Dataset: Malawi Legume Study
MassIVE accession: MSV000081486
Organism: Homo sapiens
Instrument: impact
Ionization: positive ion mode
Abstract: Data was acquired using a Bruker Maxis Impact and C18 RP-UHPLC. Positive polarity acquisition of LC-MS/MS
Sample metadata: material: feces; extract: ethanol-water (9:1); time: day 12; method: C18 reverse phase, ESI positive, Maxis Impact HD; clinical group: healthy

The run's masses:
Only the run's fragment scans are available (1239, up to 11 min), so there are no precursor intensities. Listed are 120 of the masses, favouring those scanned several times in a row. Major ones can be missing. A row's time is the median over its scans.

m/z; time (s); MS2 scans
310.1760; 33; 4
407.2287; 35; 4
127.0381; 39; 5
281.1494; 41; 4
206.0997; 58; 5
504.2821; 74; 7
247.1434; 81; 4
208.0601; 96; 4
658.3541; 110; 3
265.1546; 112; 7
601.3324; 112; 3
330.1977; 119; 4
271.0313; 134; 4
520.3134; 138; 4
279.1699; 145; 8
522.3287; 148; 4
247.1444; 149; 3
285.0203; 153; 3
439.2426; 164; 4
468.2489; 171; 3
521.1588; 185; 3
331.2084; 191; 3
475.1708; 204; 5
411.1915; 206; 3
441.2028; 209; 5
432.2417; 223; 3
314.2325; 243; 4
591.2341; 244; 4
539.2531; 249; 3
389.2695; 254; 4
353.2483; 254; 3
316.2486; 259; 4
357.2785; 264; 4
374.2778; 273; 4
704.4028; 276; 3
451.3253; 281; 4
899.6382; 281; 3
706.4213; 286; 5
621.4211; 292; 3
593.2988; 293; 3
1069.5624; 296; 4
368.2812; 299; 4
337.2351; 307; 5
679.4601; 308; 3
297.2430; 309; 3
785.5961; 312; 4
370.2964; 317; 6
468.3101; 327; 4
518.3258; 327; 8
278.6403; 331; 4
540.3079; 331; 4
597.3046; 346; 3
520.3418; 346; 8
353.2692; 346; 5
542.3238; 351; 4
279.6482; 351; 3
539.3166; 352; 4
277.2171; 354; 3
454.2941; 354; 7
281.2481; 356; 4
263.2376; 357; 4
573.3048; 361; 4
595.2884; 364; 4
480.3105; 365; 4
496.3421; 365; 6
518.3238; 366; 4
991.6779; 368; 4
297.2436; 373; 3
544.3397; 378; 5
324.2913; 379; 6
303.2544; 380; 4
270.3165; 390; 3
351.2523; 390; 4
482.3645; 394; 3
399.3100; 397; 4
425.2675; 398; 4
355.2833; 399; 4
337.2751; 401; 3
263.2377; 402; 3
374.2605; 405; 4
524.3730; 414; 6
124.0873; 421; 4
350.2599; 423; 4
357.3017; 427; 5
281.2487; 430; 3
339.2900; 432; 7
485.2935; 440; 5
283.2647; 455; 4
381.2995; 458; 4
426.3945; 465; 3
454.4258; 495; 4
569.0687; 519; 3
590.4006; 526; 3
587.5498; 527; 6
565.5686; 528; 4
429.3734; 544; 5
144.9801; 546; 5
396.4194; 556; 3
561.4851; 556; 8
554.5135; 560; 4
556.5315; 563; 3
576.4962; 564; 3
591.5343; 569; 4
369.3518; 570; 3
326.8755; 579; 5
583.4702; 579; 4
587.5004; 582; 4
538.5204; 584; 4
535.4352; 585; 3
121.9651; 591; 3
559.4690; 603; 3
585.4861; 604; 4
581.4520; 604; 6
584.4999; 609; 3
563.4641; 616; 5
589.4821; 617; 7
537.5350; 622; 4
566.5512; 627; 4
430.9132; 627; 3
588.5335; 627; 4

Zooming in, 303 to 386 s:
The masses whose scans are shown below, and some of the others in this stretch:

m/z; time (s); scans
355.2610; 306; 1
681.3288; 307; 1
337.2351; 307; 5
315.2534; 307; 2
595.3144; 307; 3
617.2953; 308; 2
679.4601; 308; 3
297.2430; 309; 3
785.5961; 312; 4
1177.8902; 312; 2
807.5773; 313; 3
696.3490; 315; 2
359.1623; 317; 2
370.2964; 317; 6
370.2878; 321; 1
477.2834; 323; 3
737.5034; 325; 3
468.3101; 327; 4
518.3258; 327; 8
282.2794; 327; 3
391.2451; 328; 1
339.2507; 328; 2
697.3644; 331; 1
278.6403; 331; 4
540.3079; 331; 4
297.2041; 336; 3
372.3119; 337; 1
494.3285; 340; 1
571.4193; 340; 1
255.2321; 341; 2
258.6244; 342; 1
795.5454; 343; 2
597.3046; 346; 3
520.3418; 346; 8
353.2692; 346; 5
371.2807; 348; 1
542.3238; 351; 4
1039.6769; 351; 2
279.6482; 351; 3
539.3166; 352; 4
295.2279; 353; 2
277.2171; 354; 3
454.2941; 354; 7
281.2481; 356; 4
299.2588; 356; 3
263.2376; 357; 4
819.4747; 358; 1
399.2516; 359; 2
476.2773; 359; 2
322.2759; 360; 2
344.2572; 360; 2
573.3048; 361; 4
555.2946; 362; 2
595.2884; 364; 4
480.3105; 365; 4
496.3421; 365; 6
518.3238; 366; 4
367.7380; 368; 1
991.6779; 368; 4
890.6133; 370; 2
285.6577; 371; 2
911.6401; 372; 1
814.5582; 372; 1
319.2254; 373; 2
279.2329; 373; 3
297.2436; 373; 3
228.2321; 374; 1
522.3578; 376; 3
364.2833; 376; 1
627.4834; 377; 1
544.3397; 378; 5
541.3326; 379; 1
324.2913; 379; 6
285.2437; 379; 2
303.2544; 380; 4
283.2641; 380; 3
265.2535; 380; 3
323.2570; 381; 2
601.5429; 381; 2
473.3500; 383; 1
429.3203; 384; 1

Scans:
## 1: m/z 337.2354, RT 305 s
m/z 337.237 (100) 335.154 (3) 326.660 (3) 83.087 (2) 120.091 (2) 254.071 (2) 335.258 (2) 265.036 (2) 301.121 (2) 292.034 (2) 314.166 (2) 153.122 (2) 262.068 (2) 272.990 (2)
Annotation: Best ion formula, uncertain: C20H33O4+. A better scan would help confirm this.

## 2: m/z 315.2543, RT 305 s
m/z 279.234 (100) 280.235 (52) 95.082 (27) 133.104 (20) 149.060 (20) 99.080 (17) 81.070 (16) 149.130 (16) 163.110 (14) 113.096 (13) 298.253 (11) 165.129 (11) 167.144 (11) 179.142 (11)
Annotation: Ion C18H35O4+, likely [M+H]+ of C18H34O4; structure open.

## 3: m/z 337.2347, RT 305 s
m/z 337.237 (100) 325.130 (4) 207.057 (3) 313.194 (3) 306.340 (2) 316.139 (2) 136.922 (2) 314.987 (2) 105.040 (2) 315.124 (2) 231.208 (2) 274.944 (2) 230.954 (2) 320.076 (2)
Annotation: Comes out with scan 2, and together they fit one molecule, C18H34O4, as [M+H]+ there and [M+Na]+ here. So this ion is probably C18H34NaO4+.

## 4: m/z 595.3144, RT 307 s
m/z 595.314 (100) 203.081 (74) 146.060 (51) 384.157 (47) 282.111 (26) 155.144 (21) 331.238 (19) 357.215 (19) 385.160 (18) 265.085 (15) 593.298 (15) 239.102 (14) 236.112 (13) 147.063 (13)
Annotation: No confident match or formula.

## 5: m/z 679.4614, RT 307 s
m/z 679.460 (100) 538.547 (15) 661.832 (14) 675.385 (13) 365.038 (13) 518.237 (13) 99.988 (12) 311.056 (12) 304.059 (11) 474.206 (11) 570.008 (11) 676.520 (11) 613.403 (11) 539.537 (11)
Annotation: Best ion formula, uncertain: C33H68NaO12+. Another ion of the same compound would help confirm this.

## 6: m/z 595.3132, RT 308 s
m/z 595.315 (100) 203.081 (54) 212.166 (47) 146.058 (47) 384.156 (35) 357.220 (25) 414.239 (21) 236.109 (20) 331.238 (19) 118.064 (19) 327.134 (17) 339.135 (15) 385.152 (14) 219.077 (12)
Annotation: No annotation.

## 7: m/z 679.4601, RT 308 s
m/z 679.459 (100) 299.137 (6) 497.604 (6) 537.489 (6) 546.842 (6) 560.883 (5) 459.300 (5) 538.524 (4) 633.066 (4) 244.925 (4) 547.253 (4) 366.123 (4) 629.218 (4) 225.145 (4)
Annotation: Best ion formula, uncertain: C33H68NaO12+. Another ion of the same compound would help confirm this.

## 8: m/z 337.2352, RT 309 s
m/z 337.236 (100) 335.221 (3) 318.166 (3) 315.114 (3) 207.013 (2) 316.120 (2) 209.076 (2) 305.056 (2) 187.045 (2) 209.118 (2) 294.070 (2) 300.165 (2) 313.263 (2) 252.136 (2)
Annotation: Comes out with scan 2, and the two masses fit one molecule, C18H34O4, as [M+H]+ there and [M+Na]+ here. Without that clue: Best ion formula, uncertain: C20H33O4+. A better scan would help confirm this.

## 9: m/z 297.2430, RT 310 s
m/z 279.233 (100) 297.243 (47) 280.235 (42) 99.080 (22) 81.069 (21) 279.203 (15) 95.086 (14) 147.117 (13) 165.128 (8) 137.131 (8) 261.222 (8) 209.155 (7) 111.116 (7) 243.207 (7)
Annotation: Appears at about the same time as scan 2, and together they fit one molecule, C18H34O4, as [M+H]+ there and [M+H-H2O]+ here. So this ion is probably C18H33O3+.
Peak formulas, by exact mass:
297.243: C18H33O3+ (precursor)
279.233: C18H31O2+ (loss of H2O)
261.222: C18H29O+ (loss of 2 H2O)
147.117: C11H15+
137.131: C10H17+
111.116: C8H15+
99.080: C6H11O+
95.086: C7H11+
81.069: C6H9+

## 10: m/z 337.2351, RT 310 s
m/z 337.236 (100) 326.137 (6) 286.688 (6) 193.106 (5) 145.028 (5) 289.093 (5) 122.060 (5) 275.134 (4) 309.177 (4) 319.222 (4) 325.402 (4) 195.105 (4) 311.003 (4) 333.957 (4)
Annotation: Appears at about the same time as scan 2, and together they fit one molecule, C18H34O4, as [M+H]+ there and [M+Na]+ here. From this scan alone: Best ion formula, uncertain: C20H33O4+. A better scan would help confirm this.

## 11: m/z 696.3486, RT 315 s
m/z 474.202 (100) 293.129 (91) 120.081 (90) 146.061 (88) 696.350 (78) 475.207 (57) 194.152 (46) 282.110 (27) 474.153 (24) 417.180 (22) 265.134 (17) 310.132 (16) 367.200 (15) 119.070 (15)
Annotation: By mass alone: 120.081 C8H10N+, 119.070 C5H11O3+. Possible markers: 120.081 (phenylalanine immonium).

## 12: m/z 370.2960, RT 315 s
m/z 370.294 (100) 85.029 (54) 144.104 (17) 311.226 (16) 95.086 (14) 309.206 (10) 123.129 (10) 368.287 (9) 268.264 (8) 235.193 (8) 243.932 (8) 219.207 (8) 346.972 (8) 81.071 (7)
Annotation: Best ion formula, uncertain: C21H40NO4+.

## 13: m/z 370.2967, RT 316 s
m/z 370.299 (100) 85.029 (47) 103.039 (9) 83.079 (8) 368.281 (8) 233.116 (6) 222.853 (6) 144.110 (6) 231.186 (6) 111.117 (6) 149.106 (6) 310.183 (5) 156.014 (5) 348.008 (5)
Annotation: Candidate ion formulas, none certain: C21H40NO4+ 0.31. By mass alone: 111.117 C8H15+, 103.039 C4H7O3+, 85.029 C4H5O2+.

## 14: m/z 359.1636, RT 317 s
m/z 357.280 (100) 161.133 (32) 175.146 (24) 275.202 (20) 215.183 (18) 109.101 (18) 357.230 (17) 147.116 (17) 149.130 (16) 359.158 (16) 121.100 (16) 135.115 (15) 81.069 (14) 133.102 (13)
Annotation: By mass alone: 161.133 C12H17+, 121.100 C9H13+, 109.101 C8H13+.

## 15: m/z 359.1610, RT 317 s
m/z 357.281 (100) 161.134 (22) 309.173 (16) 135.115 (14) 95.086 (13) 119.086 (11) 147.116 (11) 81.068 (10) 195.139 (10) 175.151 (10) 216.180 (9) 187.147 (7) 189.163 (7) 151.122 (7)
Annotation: By mass alone: 147.116 C11H15+, 95.086 C7H11+.

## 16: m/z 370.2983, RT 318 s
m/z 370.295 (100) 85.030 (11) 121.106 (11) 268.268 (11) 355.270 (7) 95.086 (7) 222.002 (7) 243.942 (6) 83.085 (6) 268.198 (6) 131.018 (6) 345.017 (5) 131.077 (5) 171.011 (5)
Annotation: Composition C21H40NO4+; not identified further. A better scan would help confirm this.

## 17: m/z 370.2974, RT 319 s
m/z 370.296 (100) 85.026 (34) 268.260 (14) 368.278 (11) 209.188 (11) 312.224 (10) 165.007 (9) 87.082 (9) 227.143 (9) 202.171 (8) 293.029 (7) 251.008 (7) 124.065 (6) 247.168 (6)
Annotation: Best ion formula, uncertain: C21H40NO4+. A better scan would help confirm this.

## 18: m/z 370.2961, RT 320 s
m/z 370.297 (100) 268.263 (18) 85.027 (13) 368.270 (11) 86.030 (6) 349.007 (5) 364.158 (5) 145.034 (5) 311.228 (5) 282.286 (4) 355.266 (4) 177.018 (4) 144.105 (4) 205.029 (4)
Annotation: Best ion formula, uncertain: C21H40NO4+.

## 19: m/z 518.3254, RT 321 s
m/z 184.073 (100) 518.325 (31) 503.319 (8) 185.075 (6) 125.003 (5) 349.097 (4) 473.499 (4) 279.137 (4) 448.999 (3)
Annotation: A weak lead: LPC 18:3, C26H48NO7P, [M+H]+. A better scan would help confirm this. (p = 0.52).
Peak formulas, by exact mass:
518.325: C26H49NO7P+ (precursor)
184.073: C5H15NO4P+

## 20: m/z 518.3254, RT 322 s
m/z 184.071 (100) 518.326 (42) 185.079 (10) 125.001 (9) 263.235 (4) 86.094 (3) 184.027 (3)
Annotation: Probably LPC 18:3, C26H48NO7P, as [M+H]+. (p = 0.81).
Peak formulas, by exact mass:
518.326: C26H49NO7P+ (precursor)
263.235: C18H31O+
185.079: C9H13O4+
184.071: C5H15NO4P+
125.001: C2H6O4P+

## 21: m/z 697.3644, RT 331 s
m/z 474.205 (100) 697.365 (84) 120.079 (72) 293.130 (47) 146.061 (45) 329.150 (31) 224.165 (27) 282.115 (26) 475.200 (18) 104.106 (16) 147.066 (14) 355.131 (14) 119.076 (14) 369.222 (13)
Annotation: By mass alone: 104.106 C5H14NO+. Possible markers: 104.106 (choline).

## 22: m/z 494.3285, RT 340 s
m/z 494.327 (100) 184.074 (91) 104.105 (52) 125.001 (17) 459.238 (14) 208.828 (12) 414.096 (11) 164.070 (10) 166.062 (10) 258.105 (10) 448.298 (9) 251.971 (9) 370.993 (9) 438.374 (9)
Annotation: A weak lead: LPC 16:1, C24H48NO7P, [M+H]+. (p = 0.58).
Peak formulas, by exact mass:
494.327: C24H49NO7P+ (precursor)
166.062: C5H13NO3P+
164.070: C9H10NO2+
125.001: C2H6O4P+
104.105: C5H14NO+

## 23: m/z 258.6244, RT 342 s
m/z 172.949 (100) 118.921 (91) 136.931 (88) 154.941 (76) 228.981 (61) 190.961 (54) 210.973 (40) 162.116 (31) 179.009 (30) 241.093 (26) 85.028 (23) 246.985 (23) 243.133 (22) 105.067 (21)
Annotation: No annotation.

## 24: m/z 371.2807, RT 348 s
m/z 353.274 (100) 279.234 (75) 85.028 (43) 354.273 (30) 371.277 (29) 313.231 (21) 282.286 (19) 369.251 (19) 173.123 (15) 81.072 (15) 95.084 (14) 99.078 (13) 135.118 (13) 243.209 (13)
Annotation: Best ion formula, uncertain: C21H39O5+. Another ion of the same compound would help confirm this.

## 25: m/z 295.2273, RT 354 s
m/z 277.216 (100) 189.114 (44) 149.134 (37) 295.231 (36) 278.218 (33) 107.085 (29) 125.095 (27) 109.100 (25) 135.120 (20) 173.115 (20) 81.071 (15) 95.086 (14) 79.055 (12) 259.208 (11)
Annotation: Composition C18H31O3+; not identified further. (p = 0.99).
Peak formulas, by exact mass:
277.216: C18H29O2+ (loss of H2O)
125.095: C8H13O+
109.100: C8H13+
107.085: C8H11+
95.086: C7H11+
81.071: C6H9+

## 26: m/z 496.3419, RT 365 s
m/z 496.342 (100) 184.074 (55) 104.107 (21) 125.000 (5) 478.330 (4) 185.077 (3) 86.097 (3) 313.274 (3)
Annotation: Fragments are those of a lysophosphatidylcholine. Mass fits LPC 16:0, C24H50NO7P, as [M+H]+.
Peak formulas, by exact mass:
496.342: C24H51NO7P+ (precursor)
478.330: C24H49NO6P+ (loss of H2O)
313.274: C19H37O3+
125.000: C2H6O4P+
104.107: C5H14NO+
86.097: C5H12N+

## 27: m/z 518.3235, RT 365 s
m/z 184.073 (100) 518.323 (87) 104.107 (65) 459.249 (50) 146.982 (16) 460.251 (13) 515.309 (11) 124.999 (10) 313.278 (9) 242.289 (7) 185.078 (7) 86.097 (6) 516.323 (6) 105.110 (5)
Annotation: Comes out with scan 26, and the two masses fit one molecule, C24H50NO7P, as [M+H]+ there and [M+Na]+ here. So this ion is probably C24H50NNaO7P+.
Peak formulas, by exact mass:
518.323: C24H50NNaO7P+ (precursor)
459.249: C21H41NaO7P+ (loss of C3H9N)
146.982: C2H5NaO4P+
104.107: C5H14NO+
86.097: C5H12N+

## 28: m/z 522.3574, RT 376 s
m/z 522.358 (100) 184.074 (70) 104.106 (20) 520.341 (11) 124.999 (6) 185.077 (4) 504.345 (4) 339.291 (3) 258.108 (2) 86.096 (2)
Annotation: lysophosphatidylcholine; LPC 18:1; C26H52NO7P; [M+H]+.
Peak formulas, by exact mass:
522.358: C26H53NO7P+ (precursor)
504.345: C26H51NO6P+ (loss of H2O)
124.999: C2H6O4P+
104.106: C5H14NO+

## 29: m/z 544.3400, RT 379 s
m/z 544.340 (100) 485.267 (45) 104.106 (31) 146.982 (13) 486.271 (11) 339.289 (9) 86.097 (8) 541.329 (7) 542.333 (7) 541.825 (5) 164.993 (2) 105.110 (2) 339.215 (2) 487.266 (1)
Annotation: Comes out with scan 28, and the two masses fit one molecule, C26H52NO7P, as [M+H]+ there and [M+Na]+ here. The ion is then C26H52NNaO7P+.

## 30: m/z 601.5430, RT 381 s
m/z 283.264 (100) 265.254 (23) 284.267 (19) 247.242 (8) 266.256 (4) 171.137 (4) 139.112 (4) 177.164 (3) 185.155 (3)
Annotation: Best ion formula, uncertain: C36H73O6+. A better scan would help confirm this. (p = 0.90).
Peak formulas, by exact mass:
283.264: C18H35O2+
265.254: C18H33O+
247.242: C18H31+

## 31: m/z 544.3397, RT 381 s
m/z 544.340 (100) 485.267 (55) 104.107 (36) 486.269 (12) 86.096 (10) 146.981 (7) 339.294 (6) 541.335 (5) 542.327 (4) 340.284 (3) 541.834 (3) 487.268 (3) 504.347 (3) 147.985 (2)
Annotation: Appears at about the same time as scan 28, and together they fit one molecule, C26H52NO7P, as [M+H]+ there and [M+Na]+ here. So this ion is probably C26H52NNaO7P+.

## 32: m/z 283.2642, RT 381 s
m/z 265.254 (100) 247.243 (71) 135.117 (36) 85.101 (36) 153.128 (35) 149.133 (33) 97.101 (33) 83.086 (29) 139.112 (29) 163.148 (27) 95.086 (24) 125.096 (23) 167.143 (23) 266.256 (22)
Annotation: Composition C18H35O2+; not identified further. (p = 1.00).
Peak formulas, by exact mass:
247.243: C18H31+ (loss of 2 H2O)
167.143: C11H19O+
153.128: C10H17O+
149.133: C11H17+
139.112: C9H15O+
135.117: C10H15+
125.096: C8H13O+
97.101: C7H13+
95.086: C7H11+
85.101: C6H13+
83.086: C6H11+

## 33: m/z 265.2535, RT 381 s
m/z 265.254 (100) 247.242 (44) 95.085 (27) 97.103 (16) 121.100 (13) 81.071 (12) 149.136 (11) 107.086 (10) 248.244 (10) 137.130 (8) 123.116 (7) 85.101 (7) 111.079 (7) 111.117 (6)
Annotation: Mass differences fit H2O to 247.242. By mass alone: 111.117 C8H15+, 107.086 C8H11+, 95.085 C7H11+, 85.101 C6H13+, 81.071 C6H9+.

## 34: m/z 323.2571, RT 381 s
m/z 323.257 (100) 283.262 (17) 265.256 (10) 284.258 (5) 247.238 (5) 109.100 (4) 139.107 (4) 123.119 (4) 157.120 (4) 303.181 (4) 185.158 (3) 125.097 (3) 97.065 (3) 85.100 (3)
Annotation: Composition C20H35O3+; not identified further. A better scan would help confirm this.

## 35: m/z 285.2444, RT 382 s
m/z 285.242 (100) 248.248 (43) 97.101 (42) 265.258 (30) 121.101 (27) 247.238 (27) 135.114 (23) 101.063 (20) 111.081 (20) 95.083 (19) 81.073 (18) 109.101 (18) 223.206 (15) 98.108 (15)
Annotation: Composition C17H33O3+; not identified further. A better scan would help confirm this.

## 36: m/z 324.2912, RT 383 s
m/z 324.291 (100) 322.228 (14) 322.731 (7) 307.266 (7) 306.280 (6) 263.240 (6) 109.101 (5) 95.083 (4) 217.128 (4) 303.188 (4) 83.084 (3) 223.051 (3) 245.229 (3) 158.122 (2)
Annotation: Composition C20H38NO2+; not identified further. A better scan would help confirm this.

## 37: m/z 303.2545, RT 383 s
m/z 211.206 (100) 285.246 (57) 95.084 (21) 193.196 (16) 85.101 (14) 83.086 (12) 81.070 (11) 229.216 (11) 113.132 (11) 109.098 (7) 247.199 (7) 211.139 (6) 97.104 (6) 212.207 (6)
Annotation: A weak lead: MG 14:0, C17H34O4, [M+H]+. (p = 0.52).
Peak formulas, by exact mass:
229.216: C14H29O2+ (loss of C3H6O2)
211.206: C14H27O+ (loss of C3H8O3)
193.196: C14H25+
113.132: C8H17+
95.084: C7H11+
85.101: C6H13+
83.086: C6H11+
81.070: C6H9+

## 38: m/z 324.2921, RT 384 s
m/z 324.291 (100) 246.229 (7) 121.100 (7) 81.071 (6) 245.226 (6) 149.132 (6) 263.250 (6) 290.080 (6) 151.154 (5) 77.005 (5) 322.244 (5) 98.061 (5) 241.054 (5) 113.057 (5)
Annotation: Composition C20H38NO2+; not identified further. A better scan would help confirm this.

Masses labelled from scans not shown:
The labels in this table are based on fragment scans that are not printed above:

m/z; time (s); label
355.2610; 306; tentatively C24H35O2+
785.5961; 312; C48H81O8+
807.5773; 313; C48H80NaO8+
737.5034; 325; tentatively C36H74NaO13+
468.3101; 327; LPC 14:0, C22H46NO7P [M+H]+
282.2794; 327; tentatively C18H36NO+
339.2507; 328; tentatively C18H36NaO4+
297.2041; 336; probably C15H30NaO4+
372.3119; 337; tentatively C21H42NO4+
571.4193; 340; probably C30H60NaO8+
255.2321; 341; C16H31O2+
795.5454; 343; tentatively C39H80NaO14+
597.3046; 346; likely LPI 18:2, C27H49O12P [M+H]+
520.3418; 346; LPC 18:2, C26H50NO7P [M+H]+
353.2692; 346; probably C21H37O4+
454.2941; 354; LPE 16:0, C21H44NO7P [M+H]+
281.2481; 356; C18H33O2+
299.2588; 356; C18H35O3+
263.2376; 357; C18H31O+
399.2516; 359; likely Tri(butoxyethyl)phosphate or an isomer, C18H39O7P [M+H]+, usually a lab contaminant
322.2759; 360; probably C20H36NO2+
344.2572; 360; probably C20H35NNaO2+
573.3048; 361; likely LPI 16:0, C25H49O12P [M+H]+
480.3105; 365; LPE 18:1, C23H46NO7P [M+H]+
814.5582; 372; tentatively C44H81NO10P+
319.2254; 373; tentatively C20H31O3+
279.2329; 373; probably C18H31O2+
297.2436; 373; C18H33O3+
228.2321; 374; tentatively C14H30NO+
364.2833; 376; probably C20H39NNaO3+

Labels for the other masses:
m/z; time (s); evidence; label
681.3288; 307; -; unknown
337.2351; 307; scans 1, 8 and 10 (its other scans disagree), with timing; tentatively C20H33O4+, though it may just be [M+Na]+ of the molecule that gives 315.2534 (C18H34O4)
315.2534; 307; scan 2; probably C18H34O4 [M+H]+
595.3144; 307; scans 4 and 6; unknown
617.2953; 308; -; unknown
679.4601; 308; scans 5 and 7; tentatively C33H68NaO12+
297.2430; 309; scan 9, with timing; probably [M+H-H2O]+ of the molecule that gives 315.2534 (C18H34O4)
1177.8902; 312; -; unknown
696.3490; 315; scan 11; unknown
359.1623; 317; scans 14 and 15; unknown
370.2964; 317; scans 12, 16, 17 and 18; tentatively C21H40NO4+
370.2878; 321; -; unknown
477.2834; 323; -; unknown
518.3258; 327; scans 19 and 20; likely LPC 18:3, C26H48NO7P [M+H]+
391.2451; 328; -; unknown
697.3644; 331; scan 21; unknown
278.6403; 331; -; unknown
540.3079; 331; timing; probably [M+Na]+ of the molecule that gives 518.3258 (likely LPC 18:3)
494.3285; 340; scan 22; tentatively LPC 16:1, C24H48NO7P [M+H]+
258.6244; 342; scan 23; unknown
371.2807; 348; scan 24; tentatively C21H39O5+
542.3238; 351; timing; probably [M+Na]+ of the molecule that gives 520.3418 (LPC 18:2)
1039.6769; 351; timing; probably [2M+H]+ of the molecule that gives 520.3418 (LPC 18:2)
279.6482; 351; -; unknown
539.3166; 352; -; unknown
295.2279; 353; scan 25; C18H31O3+
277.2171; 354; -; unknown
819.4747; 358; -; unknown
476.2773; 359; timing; probably [M+Na]+ of the molecule that gives 454.2941 (LPE 16:0)
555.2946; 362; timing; probably [M+H-H2O]+ of the molecule that gives 573.3048 (likely LPI 16:0)
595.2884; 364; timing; probably [M+Na]+ of the molecule that gives 573.3048 (likely LPI 16:0)
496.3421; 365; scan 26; LPC 16:0, C24H50NO7P [M+H]+
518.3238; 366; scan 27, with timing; probably [M+Na]+ of the molecule that gives 496.3421 (LPC 16:0)
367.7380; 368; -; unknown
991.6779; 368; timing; probably [2M+H]+ of the molecule that gives 496.3421 (LPC 16:0)
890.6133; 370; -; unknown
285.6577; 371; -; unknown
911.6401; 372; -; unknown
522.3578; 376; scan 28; LPC 18:1, C26H52NO7P [M+H]+
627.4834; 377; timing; probably [2M+Na]+ of the molecule that gives 303.2544 (tentatively MG 14:0)
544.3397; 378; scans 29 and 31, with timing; probably [M+Na]+ of the molecule that gives 522.3578 (LPC 18:1)
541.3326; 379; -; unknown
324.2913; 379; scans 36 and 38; probably C20H38NO2+
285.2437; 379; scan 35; probably C17H33O3+
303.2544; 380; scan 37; tentatively MG 14:0, C17H34O4 [M+H]+
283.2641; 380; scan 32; C18H35O2+
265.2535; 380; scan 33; unknown
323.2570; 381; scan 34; probably C20H35O3+
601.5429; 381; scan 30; tentatively C36H73O6+
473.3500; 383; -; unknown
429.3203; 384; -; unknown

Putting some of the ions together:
- At 307 s, 2 masses probably come from one molecule, C18H34O4: 315.2534 [M+H]+ and 297.2430 [M+H-H2O]+.
- At 327 s, 2 masses probably come from one molecule, likely LPC 18:3 (C26H48NO7P): 518.3258 [M+H]+ and 540.3079 [M+Na]+.
- At 346 s, 3 masses probably come from one molecule, LPC 18:2 (C26H50NO7P): 520.3418 [M+H]+, 542.3238 [M+Na]+ and 1039.6769 [2M+H]+.
- At 354 s, 2 masses probably come from one molecule, LPE 16:0 (C21H44NO7P): 454.2941 [M+H]+ and 476.2773 [M+Na]+.
- At 361 s, 3 masses probably come from one molecule, likely LPI 16:0 (C25H49O12P): 573.3048 [M+H]+, 595.2884 [M+Na]+ and 555.2946 [M+H-H2O]+.
- At 365 s, 3 masses probably come from one molecule, LPC 16:0 (C24H50NO7P): 496.3421 [M+H]+, 518.3238 [M+Na]+ and 991.6779 [2M+H]+.
- At 376 s, 2 masses probably come from one molecule, LPC 18:1 (C26H52NO7P): 522.3578 [M+H]+ and 544.3397 [M+Na]+.
- At 380 s, 2 masses probably come from one molecule, tentatively MG 14:0 (C17H34O4): 303.2544 [M+H]+ and 627.4834 [2M+Na]+.